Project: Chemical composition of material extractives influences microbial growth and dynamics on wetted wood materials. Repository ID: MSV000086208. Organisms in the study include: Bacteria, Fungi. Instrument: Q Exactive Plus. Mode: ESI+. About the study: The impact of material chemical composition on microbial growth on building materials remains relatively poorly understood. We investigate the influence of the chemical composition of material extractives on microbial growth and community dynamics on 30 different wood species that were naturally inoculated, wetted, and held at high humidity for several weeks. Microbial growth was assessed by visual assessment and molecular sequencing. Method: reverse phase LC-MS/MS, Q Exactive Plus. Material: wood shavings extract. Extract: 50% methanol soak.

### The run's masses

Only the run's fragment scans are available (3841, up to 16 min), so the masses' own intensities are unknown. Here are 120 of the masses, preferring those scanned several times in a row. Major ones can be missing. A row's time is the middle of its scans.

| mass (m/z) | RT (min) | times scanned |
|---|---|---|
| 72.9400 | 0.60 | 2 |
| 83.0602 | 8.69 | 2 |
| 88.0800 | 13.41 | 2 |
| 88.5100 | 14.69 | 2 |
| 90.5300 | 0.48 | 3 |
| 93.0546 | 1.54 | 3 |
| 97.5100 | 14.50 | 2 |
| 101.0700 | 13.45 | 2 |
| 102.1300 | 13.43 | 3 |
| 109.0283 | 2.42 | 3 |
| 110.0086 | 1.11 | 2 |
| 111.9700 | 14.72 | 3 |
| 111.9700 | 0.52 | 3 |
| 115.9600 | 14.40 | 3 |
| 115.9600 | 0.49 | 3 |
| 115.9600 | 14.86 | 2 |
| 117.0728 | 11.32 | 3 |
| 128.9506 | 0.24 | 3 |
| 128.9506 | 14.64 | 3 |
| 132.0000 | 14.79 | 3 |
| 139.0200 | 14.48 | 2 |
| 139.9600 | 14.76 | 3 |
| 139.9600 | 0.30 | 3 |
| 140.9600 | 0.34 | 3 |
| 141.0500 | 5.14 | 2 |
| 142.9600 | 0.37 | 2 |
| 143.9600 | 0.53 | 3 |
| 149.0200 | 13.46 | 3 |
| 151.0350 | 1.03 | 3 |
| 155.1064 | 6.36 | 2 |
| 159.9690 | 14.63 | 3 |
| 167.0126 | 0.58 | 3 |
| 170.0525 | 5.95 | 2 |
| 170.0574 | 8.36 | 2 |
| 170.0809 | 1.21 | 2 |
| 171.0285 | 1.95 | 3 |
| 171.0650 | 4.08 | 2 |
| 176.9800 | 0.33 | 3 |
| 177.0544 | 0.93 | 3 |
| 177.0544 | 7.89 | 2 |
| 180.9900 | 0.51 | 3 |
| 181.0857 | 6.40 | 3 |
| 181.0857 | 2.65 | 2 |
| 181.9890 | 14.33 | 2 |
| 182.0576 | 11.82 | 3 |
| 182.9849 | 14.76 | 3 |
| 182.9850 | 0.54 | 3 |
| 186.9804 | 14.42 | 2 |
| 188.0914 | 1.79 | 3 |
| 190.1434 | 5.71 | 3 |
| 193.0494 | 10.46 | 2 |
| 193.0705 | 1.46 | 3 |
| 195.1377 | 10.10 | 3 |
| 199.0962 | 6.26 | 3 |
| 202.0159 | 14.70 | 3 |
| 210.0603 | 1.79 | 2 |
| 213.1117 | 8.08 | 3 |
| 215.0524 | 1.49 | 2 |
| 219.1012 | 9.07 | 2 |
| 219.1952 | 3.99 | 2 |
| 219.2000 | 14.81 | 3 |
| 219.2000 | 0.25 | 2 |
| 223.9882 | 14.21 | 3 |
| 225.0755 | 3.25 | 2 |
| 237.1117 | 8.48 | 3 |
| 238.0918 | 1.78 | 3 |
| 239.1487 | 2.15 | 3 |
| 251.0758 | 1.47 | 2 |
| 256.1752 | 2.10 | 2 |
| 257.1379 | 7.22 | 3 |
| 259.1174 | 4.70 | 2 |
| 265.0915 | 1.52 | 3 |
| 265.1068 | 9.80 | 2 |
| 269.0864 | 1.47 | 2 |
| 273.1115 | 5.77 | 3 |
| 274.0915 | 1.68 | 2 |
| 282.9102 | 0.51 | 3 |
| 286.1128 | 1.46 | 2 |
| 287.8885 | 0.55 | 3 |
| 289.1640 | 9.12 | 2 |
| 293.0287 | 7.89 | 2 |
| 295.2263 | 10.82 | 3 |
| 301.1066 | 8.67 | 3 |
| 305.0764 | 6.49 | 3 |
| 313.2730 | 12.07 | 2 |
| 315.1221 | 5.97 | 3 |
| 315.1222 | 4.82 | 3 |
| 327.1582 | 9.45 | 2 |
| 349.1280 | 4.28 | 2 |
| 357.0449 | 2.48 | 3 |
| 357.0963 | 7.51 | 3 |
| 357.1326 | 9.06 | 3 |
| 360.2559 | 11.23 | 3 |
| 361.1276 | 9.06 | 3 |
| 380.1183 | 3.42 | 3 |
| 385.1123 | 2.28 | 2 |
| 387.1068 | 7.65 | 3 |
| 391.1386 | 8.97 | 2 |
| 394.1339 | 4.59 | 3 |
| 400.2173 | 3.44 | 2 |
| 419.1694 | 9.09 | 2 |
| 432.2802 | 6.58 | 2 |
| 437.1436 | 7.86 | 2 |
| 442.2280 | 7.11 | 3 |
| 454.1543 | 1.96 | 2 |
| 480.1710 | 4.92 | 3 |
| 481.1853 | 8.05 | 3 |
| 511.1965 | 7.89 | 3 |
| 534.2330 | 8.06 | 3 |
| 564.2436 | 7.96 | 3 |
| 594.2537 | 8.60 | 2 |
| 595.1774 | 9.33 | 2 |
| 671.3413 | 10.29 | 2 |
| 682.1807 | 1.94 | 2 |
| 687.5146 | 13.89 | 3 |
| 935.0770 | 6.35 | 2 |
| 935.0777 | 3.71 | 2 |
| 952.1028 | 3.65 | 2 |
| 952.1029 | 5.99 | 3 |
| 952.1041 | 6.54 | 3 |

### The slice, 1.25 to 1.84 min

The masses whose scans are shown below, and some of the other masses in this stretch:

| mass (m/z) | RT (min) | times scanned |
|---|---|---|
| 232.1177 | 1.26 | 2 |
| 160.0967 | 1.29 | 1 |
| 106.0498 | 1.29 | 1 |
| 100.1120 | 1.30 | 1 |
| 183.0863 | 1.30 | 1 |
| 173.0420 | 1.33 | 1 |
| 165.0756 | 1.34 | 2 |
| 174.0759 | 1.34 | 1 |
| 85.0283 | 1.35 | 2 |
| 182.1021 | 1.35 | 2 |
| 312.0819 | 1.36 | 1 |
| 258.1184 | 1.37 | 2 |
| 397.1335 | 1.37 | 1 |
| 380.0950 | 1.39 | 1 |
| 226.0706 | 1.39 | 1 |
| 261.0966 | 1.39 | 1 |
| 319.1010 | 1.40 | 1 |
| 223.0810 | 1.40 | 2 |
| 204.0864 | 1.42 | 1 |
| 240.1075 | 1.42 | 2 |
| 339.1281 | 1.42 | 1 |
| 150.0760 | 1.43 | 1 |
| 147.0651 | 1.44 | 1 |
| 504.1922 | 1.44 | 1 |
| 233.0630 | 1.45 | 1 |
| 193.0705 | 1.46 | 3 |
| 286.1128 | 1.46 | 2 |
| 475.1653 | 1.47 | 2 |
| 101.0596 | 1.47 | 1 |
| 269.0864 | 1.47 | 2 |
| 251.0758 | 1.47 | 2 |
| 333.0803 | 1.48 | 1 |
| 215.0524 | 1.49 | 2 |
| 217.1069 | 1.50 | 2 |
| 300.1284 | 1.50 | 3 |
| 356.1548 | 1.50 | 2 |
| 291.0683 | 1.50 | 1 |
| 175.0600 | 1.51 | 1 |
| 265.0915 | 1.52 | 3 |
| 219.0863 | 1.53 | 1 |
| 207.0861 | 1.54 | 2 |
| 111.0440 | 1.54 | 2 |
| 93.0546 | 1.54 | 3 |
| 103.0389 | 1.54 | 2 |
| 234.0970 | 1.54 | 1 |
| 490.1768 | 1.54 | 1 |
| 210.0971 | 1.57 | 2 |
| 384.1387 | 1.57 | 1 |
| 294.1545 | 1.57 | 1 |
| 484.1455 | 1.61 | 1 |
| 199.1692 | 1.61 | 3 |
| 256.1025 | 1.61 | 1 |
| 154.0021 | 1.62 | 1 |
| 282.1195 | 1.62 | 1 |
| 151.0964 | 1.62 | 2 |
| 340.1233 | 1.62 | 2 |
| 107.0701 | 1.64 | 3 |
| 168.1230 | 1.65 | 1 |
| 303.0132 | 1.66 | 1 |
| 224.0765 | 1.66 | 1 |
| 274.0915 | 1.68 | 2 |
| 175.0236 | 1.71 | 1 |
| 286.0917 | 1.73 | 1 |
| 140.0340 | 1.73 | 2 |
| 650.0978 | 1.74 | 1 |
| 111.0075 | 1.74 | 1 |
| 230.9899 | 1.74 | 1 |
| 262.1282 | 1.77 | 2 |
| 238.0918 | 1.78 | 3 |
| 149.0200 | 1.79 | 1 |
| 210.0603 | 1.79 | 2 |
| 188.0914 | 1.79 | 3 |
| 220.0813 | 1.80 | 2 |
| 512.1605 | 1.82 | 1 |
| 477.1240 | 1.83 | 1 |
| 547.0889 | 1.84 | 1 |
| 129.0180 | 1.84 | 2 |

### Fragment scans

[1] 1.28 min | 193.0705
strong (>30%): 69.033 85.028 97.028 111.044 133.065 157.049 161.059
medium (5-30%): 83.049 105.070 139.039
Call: Ion C7H13O6+, likely [M+H]+ of C7H12O6; structure open. Confidence 0.82.
Peak formulas, by exact mass: m/z 157.049 C7H9O4+ loss of 2 H2O; m/z 139.039 C7H7O3+ loss of 3 H2O; m/z 111.044 C6H7O2+; m/z 97.028 C5H5O2+; m/z 85.028 C4H5O2+ loss of C3H8O4; m/z 83.049 C5H7O+ loss of C2H6O5; m/z 69.033 C4H5O+ loss of C3H8O5

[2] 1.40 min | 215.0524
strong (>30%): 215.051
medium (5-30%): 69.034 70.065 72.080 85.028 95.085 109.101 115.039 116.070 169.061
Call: Comes out with scan 1, and the two masses fit one molecule, C7H12O6, as [M+H]+ there and [M+Na]+ here. Without that clue: By mass alone: 115.039 C5H7O3+, 85.028 C4H5O2+, 69.034 C4H5O+. No confident formula. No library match.

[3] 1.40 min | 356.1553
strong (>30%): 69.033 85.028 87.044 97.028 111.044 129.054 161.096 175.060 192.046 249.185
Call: Ion C13H26NO10+, likely [M+NH4]+ of C13H22O10; structure open. Confidence 1.00.
Peak formulas, by exact mass: m/z 175.060 C7H11O5+ loss of C6H15NO5; m/z 161.096 C11H13O+; m/z 129.054 C6H9O3+; m/z 111.044 C6H7O2+; m/z 97.028 C5H5O2+; m/z 87.044 C4H7O2+; m/z 85.028 C4H5O2+; m/z 69.033 C4H5O+

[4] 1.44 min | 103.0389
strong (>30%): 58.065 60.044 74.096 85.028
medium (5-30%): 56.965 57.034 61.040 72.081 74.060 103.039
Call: Composition C4H7O3+; not identified further. May be an in-source fragment.

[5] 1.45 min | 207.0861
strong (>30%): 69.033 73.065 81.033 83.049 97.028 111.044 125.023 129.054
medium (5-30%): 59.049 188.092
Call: Ion C8H15O6+, likely [M+H]+ of C8H14O6; structure open. Confidence 0.94.
Peak formulas, by exact mass: m/z 129.054 C6H9O3+ loss of C2H6O3; m/z 125.023 C6H5O3+; m/z 111.044 C6H7O2+; m/z 97.028 C5H5O2+; m/z 83.049 C5H7O+ loss of C3H8O5; m/z 81.033 C5H5O+; m/z 73.065 C4H9O+ loss of C4H6O5; m/z 69.033 C4H5O+ loss of C4H10O5; m/z 59.049 C3H7O+ loss of C5H8O5

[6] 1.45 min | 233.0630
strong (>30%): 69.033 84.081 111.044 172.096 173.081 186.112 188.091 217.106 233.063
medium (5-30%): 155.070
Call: No confident formula. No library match.

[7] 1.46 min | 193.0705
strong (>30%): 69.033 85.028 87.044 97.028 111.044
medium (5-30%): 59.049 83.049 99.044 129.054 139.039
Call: Level 3: related to the [M+H]+ ion of Arabino-2-deoxyhexose, OCC1OC(O)CC(O)C1O, with +CO (+27.9949 Da). Ion C7H13O6+, neutral C7H12O6. The link is tentative.
Peak formulas, by exact mass: m/z 139.039 C7H7O3+ loss of 3 H2O; m/z 129.054 C6H9O3+ loss of CH2O2 + H2O; m/z 111.044 C6H7O2+; m/z 99.044 C5H7O2+ loss of C2H6O4; m/z 97.028 C5H5O2+; m/z 87.044 C4H7O2+ loss of C3H6O4; m/z 85.028 C4H5O2+ loss of C3H8O4; m/z 83.049 C5H7O+ loss of C2H6O5; m/z 69.033 C4H5O+ loss of C3H8O5; m/z 59.049 C3H7O+ loss of C4H6O5

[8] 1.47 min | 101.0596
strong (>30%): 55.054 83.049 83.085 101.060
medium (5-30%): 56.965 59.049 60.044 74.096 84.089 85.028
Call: Ion C5H9O2+, likely [M+H]+ of C5H8O2; structure open. Confidence 0.93.
Peak formulas, by exact mass: m/z 101.060 C5H9O2+ precursor; m/z 85.028 C4H5O2+ loss of CH4; m/z 83.049 C5H7O+ loss of H2O; m/z 59.049 C3H7O+ loss of C2H2O; m/z 55.054 C4H7+ loss of CH2O2
Ranked candidates for C5H8O2 [M+H]+: 0.25 Acetylacetone, CC(=O)CC(C)=O; 0.11 4-Oxopentanal, CC(=O)CCC=O; 0.07 Glutaraldehyde, O=CCCCC=O; 0.06 5-valerolactone, O=C1CCCCO1; 0.51 other

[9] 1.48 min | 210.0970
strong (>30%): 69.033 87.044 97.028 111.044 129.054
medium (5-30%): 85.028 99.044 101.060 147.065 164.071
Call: Ion C7H16NO6+, likely [M+NH4]+ of C7H12O6; structure open. Confidence 0.96.
Peak formulas, by exact mass: m/z 147.065 C6H11O4+ loss of CH5NO2; m/z 129.054 C6H9O3+; m/z 111.044 C6H7O2+; m/z 101.060 C5H9O2+ loss of C2H7NO4; m/z 99.044 C5H7O2+; m/z 97.028 C5H5O2+; m/z 87.044 C4H7O2+ loss of C3H9NO4; m/z 85.028 C4H5O2+; m/z 69.033 C4H5O+

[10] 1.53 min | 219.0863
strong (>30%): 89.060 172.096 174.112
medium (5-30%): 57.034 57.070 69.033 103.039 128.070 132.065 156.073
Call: Ion formula probably C9H15O6+. Another ion of the same compound would help confirm this.

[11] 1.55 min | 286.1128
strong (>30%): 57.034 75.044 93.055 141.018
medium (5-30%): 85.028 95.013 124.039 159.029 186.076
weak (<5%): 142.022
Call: Composition C9H20NO9+; not identified further. Confidence 1.00.
Peak formulas, by exact mass: m/z 186.076 C8H12NO4+; m/z 159.029 C6H7O5+; m/z 141.018 C6H5O4+; m/z 95.013 C5H3O2+; m/z 93.055 C3H9O3+ loss of C6H11NO6; m/z 85.028 C4H5O2+; m/z 75.044 C3H7O2+; m/z 57.034 C3H5O+

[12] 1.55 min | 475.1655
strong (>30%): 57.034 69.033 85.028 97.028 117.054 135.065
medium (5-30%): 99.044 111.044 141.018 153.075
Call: Ion C17H31O15+, likely [M+H]+ of C17H30O15; structure open. Confidence 0.84.
Peak formulas, by exact mass: m/z 153.075 C5H13O5+; m/z 141.018 C6H5O4+; m/z 135.065 C5H11O4+; m/z 117.054 C5H9O3+; m/z 111.044 C6H7O2+; m/z 99.044 C5H7O2+; m/z 97.028 C5H5O2+; m/z 85.028 C4H5O2+; m/z 69.033 C4H5O+; m/z 57.034 C3H5O+

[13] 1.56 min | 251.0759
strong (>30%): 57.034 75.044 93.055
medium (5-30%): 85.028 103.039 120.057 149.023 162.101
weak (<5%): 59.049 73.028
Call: Ion C9H15O8+, likely [M+H]+ of C9H14O8; structure open. Confidence 0.75.
Peak formulas, by exact mass: m/z 149.023 C8H5O3+; m/z 120.057 C8H8O+•; m/z 103.039 C4H7O3+ loss of C5H8O5; m/z 93.055 C3H9O3+ loss of C6H6O5; m/z 85.028 C4H5O2+ loss of C5H10O6; m/z 75.044 C3H7O2+ loss of C6H8O6; m/z 73.028 C3H5O2+ loss of C6H10O6; m/z 59.049 C3H7O+ loss of C6H8O7; m/z 57.034 C3H5O+ loss of C6H10O7
Ranked candidates for C9H14O8 [M+H]+: 0.17 O=C1OC(C(O)CO)C(OCC(O)CO)=C1O; 0.17 O=C1OC(C(O)CO)C(O)=C1OCC(O)CO; 0.03 CC(O)COOC1=C(O)C(=O)OC1C(O)CO; 0.63 other

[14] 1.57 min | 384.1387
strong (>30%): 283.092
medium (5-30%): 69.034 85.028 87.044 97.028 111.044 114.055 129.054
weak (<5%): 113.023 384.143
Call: By mass alone: 114.055 C5H8NO2+, 87.044 C4H7O2+, 85.028 C4H5O2+, 69.034 C4H5O+. Tentative formulas, best first: C16H22N3O8+, score 0.08. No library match.

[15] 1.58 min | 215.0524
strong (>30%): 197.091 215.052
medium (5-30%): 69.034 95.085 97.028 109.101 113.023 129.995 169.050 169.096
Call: This mass peaks at the same time as that of scan 1, and together they fit one molecule, C7H12O6, as [M+H]+ there and [M+Na]+ here. So this ion is probably C7H12NaO6+.

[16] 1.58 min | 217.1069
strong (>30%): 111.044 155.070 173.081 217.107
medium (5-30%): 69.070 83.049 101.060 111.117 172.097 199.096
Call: Composition C10H17O5+; not identified further. Confidence 0.99.
Peak formulas, by exact mass: m/z 217.107 C10H17O5+ precursor; m/z 199.096 C10H15O4+ loss of H2O; m/z 173.081 C8H13O4+ loss of C2H4O; m/z 155.070 C8H11O3+ loss of C2H6O2; m/z 111.117 C8H15+ loss of C2H2O5; m/z 111.044 C6H7O2+ loss of C4H10O3; m/z 101.060 C5H9O2+ loss of C5H8O3; m/z 83.049 C5H7O+ loss of C5H10O4; m/z 69.070 C5H9+ loss of C5H8O5

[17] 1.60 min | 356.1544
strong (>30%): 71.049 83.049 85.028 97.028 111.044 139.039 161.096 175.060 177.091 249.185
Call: Ion C13H26NO10+, likely [M+NH4]+ of C13H22O10; structure open. Confidence 0.98.
Peak formulas, by exact mass: m/z 177.091 C11H13O2+; m/z 175.060 C7H11O5+ loss of C6H15NO5; m/z 161.096 C11H13O+; m/z 139.039 C7H7O3+; m/z 111.044 C6H7O2+; m/z 97.028 C5H5O2+; m/z 85.028 C4H5O2+; m/z 83.049 C5H7O+; m/z 71.049 C4H7O+

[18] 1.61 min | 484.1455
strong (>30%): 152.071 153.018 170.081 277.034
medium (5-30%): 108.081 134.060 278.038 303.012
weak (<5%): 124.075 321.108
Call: Ion formula probably C21H26NO12+. Confidence 0.81.
Peak formulas, by exact mass: m/z 277.034 C13H9O7+; m/z 170.081 C8H12NO3+; m/z 153.018 C7H5O4+; m/z 152.071 C8H10NO2+; m/z 134.060 C8H8NO+; m/z 124.075 C7H10NO+; m/z 108.081 C7H10N+

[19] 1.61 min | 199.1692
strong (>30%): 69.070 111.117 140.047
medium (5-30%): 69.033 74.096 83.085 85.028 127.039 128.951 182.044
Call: Ion C12H23O2+, likely [M+H]+ of C12H22O2; structure open. Confidence 0.85.
Peak formulas, by exact mass: m/z 111.117 C8H15+ loss of C4H8O2; m/z 85.028 C4H5O2+ loss of C8H18; m/z 83.085 C6H11+ loss of C6H12O2; m/z 69.070 C5H9+ loss of C7H14O2; m/z 69.033 C4H5O+ loss of C8H18O

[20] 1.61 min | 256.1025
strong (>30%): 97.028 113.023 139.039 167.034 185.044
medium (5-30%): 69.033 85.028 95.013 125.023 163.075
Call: Ion C8H18NO8+, likely [M+NH4]+ of C8H14O8; structure open. Confidence 0.98.
Peak formulas, by exact mass: m/z 185.044 C8H9O5+; m/z 167.034 C8H7O4+; m/z 139.039 C7H7O3+; m/z 125.023 C6H5O3+; m/z 113.023 C5H5O3+; m/z 97.028 C5H5O2+; m/z 95.013 C5H3O2+; m/z 85.028 C4H5O2+; m/z 69.033 C4H5O+
Ranked candidates for C8H14O8 [M+NH4]+: 0.11 3-Deoxy-manno-oct-2-ulosonic acid, O=C(O)C1(O)CC(O)C(O)C(C(O)CO)O1; 0.05 O=C(O)C(=O)CC(O)C(O)C(O)C(O)CO; 0.04 O=C(O)CC(O)C1OC(O)C(O)C(O)C1O; 0.80 other

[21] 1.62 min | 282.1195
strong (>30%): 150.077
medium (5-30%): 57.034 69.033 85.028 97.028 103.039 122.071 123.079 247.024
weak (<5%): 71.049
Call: Composition C11H16N5O4+; not identified further. Confidence 1.00.
Peak formulas, by exact mass: m/z 150.077 C6H8N5+ loss of C5H8O4; m/z 123.079 C6H9N3+•; m/z 122.071 C6H8N3+ loss of C5H8N2O4; m/z 103.039 C4H7O3+ loss of C7H9N5O; m/z 97.028 C5H5O2+ loss of C6H11N5O2; m/z 85.028 C4H5O2+ loss of C7H11N5O2; m/z 71.049 C4H7O+; m/z 69.033 C4H5O+; m/z 57.034 C3H5O+

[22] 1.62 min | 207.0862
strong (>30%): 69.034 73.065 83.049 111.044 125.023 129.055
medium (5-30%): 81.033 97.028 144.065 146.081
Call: Ion C8H15O6+, likely [M+H]+ of C8H14O6; structure open. Confidence 0.94.
Peak formulas, by exact mass: m/z 129.055 C6H9O3+ loss of C2H6O3; m/z 125.023 C6H5O3+; m/z 111.044 C6H7O2+; m/z 97.028 C5H5O2+; m/z 83.049 C5H7O+ loss of C3H8O5; m/z 81.033 C5H5O+; m/z 73.065 C4H9O+ loss of C4H6O5; m/z 69.034 C4H5O+ loss of C4H10O5

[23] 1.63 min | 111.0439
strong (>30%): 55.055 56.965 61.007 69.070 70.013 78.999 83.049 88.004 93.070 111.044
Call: Ion C6H7O2+, likely [M+H]+ of C6H6O2; structure open.

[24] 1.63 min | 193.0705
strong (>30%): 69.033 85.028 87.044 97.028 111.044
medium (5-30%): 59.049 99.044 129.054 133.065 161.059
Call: Ion C7H13O6+, likely [M+H]+ of C7H12O6; structure open. Confidence 0.95.
Peak formulas, by exact mass: m/z 129.054 C6H9O3+ loss of CH2O2 + H2O; m/z 111.044 C6H7O2+; m/z 99.044 C5H7O2+ loss of C2H6O4; m/z 97.028 C5H5O2+; m/z 87.044 C4H7O2+ loss of C3H6O4; m/z 85.028 C4H5O2+ loss of C3H8O4; m/z 69.033 C4H5O+ loss of C3H8O5; m/z 59.049 C3H7O+ loss of C4H6O5
Ranked candidates for C7H12O6 [M+H]+: 0.05 3,4-dihydroxy-6-(hydroxymethyl)-5-methoxyoxan-2-one, COC1C(CO)OC(=O)C(O)C1O; 0.05 COCC(O)C1OC(=O)C(O)C1O (in silico); 0.90 other

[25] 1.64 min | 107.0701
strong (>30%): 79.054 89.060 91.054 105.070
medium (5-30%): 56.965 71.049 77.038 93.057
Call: Composition C4H11O3+; not identified further. Some main peaks are unassigned, so the spectrum may be mixed.

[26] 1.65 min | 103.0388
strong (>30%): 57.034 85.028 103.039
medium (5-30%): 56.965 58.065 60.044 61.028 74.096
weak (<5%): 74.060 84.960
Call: Ion C4H7O3+, likely [M+H]+ of C4H6O3; structure open. Confidence 0.98.
Peak formulas, by exact mass: m/z 103.039 C4H7O3+ precursor; m/z 85.028 C4H5O2+ loss of H2O; m/z 61.028 C2H5O2+ loss of C2H2O; m/z 57.034 C3H5O+ loss of CH2O2
Ranked candidates for C4H6O3 [M+H]+: 0.29 Acetoacetic acid, CC(=O)CC(=O)O; 0.08 T-HCA, O=C(O)C=CCO; 0.63 other

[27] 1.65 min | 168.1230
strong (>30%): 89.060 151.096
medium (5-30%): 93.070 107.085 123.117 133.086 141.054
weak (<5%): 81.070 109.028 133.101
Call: [M+NH4]+ of C6H14O4, probably Triethylene glycol, OCCOCCOCCO. Confidence 0.77.
Peak formulas, by exact mass: m/z 151.096 C6H15O4+ loss of NH3; m/z 133.086 C6H13O3+ loss of H2O + NH3; m/z 89.060 C4H9O2+
Ranked candidates for C6H14O4 [M+NH4]+: 0.77 Triethylene glycol, OCCOCCOCCO; 0.23 other

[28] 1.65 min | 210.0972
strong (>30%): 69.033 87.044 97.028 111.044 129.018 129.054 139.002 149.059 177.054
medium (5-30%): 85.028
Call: Ion C7H16NO6+, likely [M+NH4]+ of C7H12O6; structure open. Confidence 0.94.
Peak formulas, by exact mass: m/z 129.054 C6H9O3+; m/z 129.018 C5H5O4+; m/z 111.044 C6H7O2+; m/z 97.028 C5H5O2+; m/z 87.044 C4H7O2+ loss of C3H9NO4; m/z 85.028 C4H5O2+; m/z 69.033 C4H5O+

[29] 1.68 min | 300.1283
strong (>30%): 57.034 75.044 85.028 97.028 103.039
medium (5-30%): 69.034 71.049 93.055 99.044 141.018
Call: Ion C10H22NO9+, likely [M+NH4]+ of C10H18O9; structure open. Confidence 0.97.
Peak formulas, by exact mass: m/z 141.018 C6H5O4+; m/z 103.039 C4H7O3+ loss of C6H15NO6; m/z 99.044 C5H7O2+; m/z 97.028 C5H5O2+; m/z 93.055 C3H9O3+; m/z 85.028 C4H5O2+; m/z 75.044 C3H7O2+; m/z 71.049 C4H7O+; m/z 69.034 C4H5O+; m/z 57.034 C3H5O+

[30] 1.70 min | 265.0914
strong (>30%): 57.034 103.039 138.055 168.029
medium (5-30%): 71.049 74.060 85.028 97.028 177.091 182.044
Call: Composition C10H17O8+; not identified further. Confidence 0.99.
Peak formulas, by exact mass: m/z 103.039 C4H7O3+ loss of C6H10O5; m/z 97.028 C5H5O2+ loss of C5H12O6; m/z 85.028 C4H5O2+ loss of C6H12O6; m/z 71.049 C4H7O+ loss of C6H10O7; m/z 57.034 C3H5O+

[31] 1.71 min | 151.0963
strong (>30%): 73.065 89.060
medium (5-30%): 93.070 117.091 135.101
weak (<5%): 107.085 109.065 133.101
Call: Comes out with scan 27, and the two masses fit one molecule, C6H14O4, as [M+NH4]+ there and [M+H]+ here. That would make the ion C6H15O4+.
Peak formulas, by exact mass: m/z 89.060 C4H9O2+ loss of C2H6O2; m/z 73.065 C4H9O+ loss of C2H6O3

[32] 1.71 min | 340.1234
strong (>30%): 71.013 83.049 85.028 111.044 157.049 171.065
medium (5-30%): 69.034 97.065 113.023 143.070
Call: Ion C12H22NO10+, likely [M+NH4]+ of C12H18O10; structure open. Confidence 0.75.
Peak formulas, by exact mass: m/z 171.065 C8H11O4+ loss of C4H11NO6; m/z 157.049 C7H9O4+ loss of C5H13NO6; m/z 143.070 C7H11O3+ loss of C5H11NO7; m/z 113.023 C5H5O3+; m/z 111.044 C6H7O2+; m/z 97.065 C6H9O+; m/z 85.028 C4H5O2+; m/z 83.049 C5H7O+; m/z 71.013 C3H3O2+; m/z 69.034 C4H5O+
Ranked candidates for C12H18O10 [M+NH4]+: 0.17 Lepidimoic acid, CC1OC(O)C(OC2OC(C(=O)O)=CC(O)C2O)C(O)C1O; 0.03 CC(O)C(O)C(O)C(C=O)OC1OC(C(=O)O)=CC(O)C1O; 0.80 other

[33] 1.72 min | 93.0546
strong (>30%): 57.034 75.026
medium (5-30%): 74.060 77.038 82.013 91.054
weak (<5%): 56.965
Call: Composition C3H9O3+; not identified further. Some main peaks are unassigned, so the spectrum may be mixed.

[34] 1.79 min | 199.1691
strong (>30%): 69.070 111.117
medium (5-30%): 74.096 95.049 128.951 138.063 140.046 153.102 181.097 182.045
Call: Ion C12H23O2+, likely [M+H]+ of C12H22O2; structure open. Confidence 0.86.
Peak formulas, by exact mass: m/z 111.117 C8H15+ loss of C4H8O2; m/z 95.049 C6H7O+; m/z 69.070 C5H9+ loss of C7H14O2

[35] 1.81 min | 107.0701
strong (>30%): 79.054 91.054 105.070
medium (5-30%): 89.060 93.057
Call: Composition C4H11O3+; not identified further. Some main peaks are unassigned, so the spectrum may be mixed.

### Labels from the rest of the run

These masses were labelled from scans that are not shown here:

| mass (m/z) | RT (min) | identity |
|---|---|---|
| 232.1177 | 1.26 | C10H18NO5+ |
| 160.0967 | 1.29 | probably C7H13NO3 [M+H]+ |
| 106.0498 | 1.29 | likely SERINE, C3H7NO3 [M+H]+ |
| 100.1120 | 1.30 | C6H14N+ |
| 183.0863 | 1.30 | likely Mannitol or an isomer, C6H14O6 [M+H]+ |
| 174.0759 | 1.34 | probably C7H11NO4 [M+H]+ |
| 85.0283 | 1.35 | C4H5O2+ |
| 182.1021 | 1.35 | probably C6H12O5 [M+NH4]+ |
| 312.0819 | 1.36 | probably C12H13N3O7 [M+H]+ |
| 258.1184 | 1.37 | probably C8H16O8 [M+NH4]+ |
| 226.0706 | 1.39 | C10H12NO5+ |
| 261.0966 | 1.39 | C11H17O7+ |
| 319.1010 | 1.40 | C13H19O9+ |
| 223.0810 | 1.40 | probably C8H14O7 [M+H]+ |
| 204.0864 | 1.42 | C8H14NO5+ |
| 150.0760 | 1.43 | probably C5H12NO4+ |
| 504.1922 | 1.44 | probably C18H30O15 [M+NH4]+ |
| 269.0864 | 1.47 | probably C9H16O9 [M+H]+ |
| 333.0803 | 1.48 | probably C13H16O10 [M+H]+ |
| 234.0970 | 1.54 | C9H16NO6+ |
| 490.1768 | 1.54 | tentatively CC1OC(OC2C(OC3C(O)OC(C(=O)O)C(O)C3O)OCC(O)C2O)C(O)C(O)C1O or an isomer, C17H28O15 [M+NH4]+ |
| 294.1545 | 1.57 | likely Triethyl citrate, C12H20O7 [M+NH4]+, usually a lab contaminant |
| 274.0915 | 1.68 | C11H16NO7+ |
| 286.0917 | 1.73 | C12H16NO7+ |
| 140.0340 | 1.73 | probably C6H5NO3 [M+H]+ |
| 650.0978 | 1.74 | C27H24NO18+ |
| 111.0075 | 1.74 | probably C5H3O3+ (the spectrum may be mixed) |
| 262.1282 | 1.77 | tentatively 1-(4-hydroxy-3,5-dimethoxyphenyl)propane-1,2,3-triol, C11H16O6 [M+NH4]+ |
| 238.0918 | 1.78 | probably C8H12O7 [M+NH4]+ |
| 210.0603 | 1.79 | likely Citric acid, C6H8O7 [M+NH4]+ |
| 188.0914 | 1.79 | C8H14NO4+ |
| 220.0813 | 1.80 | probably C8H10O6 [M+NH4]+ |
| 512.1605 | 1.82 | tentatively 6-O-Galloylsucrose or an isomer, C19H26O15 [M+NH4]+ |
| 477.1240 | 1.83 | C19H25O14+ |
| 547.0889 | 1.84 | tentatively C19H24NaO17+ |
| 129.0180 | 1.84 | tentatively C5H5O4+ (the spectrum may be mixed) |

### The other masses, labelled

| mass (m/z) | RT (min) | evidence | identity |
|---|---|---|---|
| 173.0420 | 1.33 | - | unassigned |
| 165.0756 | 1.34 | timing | probably [M+H-H2O]+ of the molecule that gives 183.0863 (likely Mannitol or an isomer) |
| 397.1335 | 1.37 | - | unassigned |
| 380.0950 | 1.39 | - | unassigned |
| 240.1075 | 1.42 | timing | probably [M+NH4]+ of the molecule that gives 223.0810 (C8H14O7) |
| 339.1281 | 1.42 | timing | probably [M+H]+ of the molecule that gives 356.1548 (C13H22O10) |
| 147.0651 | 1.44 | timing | probably [M+H-H2O]+ of the molecule that gives 182.1021 (C6H12O5) |
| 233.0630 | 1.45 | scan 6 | unassigned |
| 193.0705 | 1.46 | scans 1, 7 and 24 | probably C7H12O6 [M+H]+ |
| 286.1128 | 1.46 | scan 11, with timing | probably [M+NH4]+ of the molecule that gives 269.0864 (C9H16O9) |
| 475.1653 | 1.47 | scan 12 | probably C17H30O15 [M+H]+ |
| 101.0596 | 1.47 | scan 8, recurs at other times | probably C5H8O2 [M+H]+ (perhaps background, or a peak's tail) |
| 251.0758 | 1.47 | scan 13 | probably C9H14O8 [M+H]+ |
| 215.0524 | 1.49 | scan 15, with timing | probably [M+Na]+ of the molecule that gives 193.0705 (C7H12O6) |
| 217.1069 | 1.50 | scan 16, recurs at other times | C10H17O5+ (perhaps background, or a peak's tail) |
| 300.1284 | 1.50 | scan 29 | probably C10H18O9 [M+NH4]+ |
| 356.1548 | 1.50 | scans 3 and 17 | probably C13H22O10 [M+NH4]+ |
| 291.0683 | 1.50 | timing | probably [M+Na]+ of the molecule that gives 269.0864 (C9H16O9) |
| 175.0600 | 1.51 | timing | probably [M+H-H2O]+ of the molecule that gives 193.0705 (C7H12O6) |
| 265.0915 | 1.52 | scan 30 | C10H17O8+ |
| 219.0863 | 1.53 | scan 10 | tentatively C9H15O6+ |
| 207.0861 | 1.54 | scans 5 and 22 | probably C8H14O6 [M+H]+ |
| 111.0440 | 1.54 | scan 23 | probably C6H6O2 [M+H]+ |
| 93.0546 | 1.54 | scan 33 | probably C3H9O3+ (the spectrum may be mixed) |
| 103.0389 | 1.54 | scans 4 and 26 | probably C4H6O3 [M+H]+ |
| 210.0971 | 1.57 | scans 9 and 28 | probably C7H12O6 [M+NH4]+ |
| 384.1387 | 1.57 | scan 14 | unassigned |
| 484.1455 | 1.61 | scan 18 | tentatively C21H26NO12+ |
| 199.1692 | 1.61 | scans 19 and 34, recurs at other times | probably C12H22O2 [M+H]+ (perhaps background, or a peak's tail) |
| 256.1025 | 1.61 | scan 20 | probably C8H14O8 [M+NH4]+ |
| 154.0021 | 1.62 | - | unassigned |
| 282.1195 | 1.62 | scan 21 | C11H16N5O4+ |
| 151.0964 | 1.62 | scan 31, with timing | probably [M+H]+ of the molecule that gives 168.1230 (likely Triethylene glycol), usually a lab contaminant |
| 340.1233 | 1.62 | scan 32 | probably C12H18O10 [M+NH4]+ |
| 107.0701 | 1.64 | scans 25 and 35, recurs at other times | probably C4H11O3+ (the spectrum may be mixed) (perhaps background, or a peak's tail) |
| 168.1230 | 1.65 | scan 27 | likely Triethylene glycol, C6H14O4 [M+NH4]+, usually a lab contaminant |
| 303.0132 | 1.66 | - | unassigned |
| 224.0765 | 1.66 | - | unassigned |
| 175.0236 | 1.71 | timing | probably [M+H-H2O]+ of the molecule that gives 210.0603 (likely Citric acid) |
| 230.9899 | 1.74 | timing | probably [M+K]+ of the molecule that gives 210.0603 (likely Citric acid) |
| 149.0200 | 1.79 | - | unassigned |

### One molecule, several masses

- At 1.30 min, 2 masses probably come from one molecule, likely Mannitol or an isomer (C6H14O6): 183.0863 [M+H]+ and 165.0756 [M+H-H2O]+.
- At 1.35 min, 2 masses probably come from one molecule, C6H12O5: 182.1021 [M+NH4]+ and 147.0651 [M+H-H2O]+.
- At 1.40 min, 2 masses probably come from one molecule, C8H14O7: 223.0810 [M+H]+ and 240.1075 [M+NH4]+.
- At 1.46 min, 3 masses probably come from one molecule, C7H12O6: 193.0705 [M+H]+, 215.0524 [M+Na]+ and 175.0600 [M+H-H2O]+.
- At 1.47 min, 3 masses probably come from one molecule, C9H16O9: 269.0864 [M+H]+, 291.0683 [M+Na]+ and 286.1128 [M+NH4]+.
- At 1.50 min, 2 masses probably come from one molecule, C13H22O10: 356.1548 [M+NH4]+ and 339.1281 [M+H]+.
- At 1.65 min, 2 masses probably come from one molecule, likely Triethylene glycol (C6H14O4), usually a lab contaminant: 168.1230 [M+NH4]+ and 151.0964 [M+H]+.
- At 1.79 min, 3 masses probably come from one molecule, likely Citric acid (C6H8O7): 210.0603 [M+NH4]+, 230.9899 [M+K]+ and 175.0236 [M+H-H2O]+.